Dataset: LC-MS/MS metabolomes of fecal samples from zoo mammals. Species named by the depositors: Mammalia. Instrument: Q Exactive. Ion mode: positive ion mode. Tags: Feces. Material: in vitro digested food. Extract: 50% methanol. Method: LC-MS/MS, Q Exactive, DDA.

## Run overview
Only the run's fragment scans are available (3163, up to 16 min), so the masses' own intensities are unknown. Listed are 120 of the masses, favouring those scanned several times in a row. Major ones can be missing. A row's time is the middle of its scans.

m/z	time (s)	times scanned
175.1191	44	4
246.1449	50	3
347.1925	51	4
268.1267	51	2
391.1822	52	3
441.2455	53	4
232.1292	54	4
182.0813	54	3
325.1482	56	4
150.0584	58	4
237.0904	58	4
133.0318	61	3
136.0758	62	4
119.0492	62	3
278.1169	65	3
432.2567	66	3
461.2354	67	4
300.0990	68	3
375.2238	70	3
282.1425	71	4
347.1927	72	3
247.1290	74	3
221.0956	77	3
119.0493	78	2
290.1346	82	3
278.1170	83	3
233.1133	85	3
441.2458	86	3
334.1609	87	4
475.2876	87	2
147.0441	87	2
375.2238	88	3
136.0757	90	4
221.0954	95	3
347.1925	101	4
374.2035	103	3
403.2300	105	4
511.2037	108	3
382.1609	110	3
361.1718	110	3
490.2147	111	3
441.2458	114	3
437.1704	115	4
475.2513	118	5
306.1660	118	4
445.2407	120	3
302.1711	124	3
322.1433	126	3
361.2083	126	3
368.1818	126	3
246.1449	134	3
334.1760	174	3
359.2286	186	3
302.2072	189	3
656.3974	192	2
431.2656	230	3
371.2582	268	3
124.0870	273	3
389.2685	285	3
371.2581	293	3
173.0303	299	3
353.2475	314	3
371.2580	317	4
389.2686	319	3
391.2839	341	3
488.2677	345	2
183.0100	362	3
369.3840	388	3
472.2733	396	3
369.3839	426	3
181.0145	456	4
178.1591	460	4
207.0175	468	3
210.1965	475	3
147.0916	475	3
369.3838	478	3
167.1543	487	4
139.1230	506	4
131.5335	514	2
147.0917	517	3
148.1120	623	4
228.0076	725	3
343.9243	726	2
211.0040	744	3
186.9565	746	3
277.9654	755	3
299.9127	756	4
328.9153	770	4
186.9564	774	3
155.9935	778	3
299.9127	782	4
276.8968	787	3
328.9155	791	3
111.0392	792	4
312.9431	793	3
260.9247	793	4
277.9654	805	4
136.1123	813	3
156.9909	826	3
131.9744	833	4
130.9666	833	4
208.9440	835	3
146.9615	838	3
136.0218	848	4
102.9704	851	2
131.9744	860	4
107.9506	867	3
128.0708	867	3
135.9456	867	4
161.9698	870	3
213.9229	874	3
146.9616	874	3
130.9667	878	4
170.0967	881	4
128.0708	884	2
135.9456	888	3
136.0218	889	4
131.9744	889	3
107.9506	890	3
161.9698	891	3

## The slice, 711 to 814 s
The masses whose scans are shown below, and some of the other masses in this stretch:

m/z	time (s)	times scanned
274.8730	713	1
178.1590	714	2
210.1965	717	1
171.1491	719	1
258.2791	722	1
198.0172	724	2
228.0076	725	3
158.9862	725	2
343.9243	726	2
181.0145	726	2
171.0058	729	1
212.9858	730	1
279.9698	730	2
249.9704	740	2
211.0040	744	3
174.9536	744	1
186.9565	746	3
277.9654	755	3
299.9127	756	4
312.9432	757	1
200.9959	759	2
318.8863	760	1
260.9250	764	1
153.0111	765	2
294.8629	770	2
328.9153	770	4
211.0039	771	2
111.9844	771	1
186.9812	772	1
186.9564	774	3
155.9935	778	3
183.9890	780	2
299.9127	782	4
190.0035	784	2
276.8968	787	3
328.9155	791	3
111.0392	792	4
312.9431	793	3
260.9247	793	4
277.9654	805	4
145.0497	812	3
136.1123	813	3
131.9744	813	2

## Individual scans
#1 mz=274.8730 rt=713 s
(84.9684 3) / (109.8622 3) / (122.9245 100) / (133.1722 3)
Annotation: Reads as inorganic or metal-containing ion. (p = 0.65)

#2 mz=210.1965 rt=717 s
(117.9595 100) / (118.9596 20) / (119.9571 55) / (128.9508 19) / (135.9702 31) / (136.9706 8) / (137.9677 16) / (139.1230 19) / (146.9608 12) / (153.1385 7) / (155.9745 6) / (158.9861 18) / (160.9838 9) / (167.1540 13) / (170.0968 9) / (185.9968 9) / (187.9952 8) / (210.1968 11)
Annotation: Best ion formula, uncertain: C12H24N3+. This scan alone may not settle the call. Some main peaks are unassigned, so the spectrum may be mixed.

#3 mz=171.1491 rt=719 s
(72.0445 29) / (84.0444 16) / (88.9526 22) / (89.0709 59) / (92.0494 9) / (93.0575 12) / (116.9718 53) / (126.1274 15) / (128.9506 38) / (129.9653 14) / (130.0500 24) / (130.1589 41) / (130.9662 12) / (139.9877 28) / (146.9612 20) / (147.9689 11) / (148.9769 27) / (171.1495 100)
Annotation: Best ion formula, uncertain: C9H19N2O+.

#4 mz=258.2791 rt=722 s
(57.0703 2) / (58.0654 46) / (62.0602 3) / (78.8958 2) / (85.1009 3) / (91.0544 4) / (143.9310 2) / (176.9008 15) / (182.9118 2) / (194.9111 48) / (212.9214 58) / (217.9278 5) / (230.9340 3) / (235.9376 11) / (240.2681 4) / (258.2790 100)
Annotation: Best ion formula, uncertain: C16H36NO+.

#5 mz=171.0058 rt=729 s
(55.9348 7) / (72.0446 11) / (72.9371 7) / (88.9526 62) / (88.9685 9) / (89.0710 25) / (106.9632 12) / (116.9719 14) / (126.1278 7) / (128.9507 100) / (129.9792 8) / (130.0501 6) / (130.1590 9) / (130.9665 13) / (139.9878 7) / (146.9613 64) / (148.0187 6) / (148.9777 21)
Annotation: No formula scored well. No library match.

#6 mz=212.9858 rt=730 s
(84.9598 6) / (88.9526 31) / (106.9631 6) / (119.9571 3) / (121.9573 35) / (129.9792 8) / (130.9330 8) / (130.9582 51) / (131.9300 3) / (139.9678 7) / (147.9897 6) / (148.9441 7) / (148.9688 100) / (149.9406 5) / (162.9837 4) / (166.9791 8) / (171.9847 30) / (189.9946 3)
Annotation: Reads as inorganic or metal-containing ion. (p = 0.65)

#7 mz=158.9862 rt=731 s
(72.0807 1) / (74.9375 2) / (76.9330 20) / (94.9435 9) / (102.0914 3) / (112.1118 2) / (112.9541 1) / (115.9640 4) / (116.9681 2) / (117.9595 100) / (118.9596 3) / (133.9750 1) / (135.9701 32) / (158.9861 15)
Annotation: Reads as inorganic or metal-containing ion. (p = 0.80)

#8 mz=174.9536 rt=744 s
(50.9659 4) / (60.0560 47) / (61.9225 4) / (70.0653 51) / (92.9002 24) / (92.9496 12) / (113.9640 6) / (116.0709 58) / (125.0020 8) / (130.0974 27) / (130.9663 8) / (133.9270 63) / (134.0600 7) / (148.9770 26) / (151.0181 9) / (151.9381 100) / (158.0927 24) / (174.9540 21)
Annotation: Reads as inorganic or metal-containing ion. This scan alone may not settle the call. (p = 0.78)

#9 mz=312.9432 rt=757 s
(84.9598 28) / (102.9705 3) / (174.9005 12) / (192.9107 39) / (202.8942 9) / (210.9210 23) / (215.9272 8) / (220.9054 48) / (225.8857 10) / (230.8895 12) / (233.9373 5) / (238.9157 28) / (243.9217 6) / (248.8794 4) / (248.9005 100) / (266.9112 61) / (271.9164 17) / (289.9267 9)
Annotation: Reads as inorganic or metal-containing ion. (p = 0.80)

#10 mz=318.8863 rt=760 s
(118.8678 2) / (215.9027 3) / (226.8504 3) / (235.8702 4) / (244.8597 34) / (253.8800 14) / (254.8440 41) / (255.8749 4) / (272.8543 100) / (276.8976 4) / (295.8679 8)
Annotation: Reads as inorganic or metal-containing ion. (p = 0.80)

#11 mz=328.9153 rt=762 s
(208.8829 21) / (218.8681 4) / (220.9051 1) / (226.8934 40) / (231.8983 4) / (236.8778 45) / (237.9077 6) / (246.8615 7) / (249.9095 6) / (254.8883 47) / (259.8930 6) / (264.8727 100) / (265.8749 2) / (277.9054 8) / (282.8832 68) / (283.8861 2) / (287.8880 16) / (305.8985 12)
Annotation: Reads as inorganic or metal-containing ion. (p = 0.80)

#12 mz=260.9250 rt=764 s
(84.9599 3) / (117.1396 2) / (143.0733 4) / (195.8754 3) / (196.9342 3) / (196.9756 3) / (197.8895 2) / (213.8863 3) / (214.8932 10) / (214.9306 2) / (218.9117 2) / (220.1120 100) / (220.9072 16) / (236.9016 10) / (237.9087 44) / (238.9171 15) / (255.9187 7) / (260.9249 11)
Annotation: Reads as inorganic or metal-containing ion. (p = 0.80)

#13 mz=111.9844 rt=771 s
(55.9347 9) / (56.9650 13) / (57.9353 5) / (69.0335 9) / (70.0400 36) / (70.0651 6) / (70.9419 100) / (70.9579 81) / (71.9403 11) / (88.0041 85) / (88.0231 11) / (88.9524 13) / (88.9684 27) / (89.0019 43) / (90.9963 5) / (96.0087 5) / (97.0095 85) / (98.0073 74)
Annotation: No formula scored well. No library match.

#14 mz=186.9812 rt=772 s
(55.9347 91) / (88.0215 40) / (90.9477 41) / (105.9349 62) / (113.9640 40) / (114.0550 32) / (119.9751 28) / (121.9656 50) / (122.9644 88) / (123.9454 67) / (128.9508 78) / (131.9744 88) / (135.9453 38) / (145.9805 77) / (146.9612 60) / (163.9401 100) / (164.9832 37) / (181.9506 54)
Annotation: Reads as inorganic or metal-containing ion. (p = 0.80)

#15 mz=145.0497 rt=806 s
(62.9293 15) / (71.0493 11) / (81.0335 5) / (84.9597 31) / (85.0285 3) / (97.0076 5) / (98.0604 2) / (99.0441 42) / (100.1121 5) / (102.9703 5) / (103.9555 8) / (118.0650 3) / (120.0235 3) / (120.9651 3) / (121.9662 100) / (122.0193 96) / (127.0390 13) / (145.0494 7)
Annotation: The ion is C6H9O4+. Some main peaks are unassigned, so the spectrum may be mixed.

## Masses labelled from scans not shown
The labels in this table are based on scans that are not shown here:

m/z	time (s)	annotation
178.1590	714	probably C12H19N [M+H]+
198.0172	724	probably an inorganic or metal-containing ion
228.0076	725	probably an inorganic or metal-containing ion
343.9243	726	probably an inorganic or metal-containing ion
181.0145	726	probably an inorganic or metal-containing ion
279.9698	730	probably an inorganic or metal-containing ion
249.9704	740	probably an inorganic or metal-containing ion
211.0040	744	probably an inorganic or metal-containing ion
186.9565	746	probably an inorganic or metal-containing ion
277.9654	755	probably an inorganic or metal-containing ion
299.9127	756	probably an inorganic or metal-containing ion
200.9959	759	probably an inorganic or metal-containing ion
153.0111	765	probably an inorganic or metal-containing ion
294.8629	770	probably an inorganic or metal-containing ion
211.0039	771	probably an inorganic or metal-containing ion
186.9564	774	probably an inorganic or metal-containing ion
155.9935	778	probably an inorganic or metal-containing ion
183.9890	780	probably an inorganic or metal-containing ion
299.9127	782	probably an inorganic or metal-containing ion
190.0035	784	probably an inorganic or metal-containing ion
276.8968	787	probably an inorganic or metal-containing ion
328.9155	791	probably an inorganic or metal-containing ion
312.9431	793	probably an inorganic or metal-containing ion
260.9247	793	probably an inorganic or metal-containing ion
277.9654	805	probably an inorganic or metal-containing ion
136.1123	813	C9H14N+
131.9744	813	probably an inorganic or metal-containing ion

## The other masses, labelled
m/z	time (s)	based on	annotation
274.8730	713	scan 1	probably an inorganic or metal-containing ion
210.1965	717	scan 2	tentatively C12H24N3+ (the spectrum may be mixed)
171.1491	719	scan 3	tentatively C9H19N2O+
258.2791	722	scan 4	tentatively C16H36NO+
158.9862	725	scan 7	probably an inorganic or metal-containing ion
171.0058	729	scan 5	no label
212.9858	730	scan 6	probably an inorganic or metal-containing ion
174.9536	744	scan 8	probably an inorganic or metal-containing ion
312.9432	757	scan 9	probably an inorganic or metal-containing ion
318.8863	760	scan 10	probably an inorganic or metal-containing ion
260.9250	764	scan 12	probably an inorganic or metal-containing ion
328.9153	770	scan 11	probably an inorganic or metal-containing ion
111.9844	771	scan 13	no label
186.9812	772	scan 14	probably an inorganic or metal-containing ion
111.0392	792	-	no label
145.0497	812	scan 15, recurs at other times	probably C6H9O4+ (the spectrum may be mixed) (perhaps background, or a peak's tail)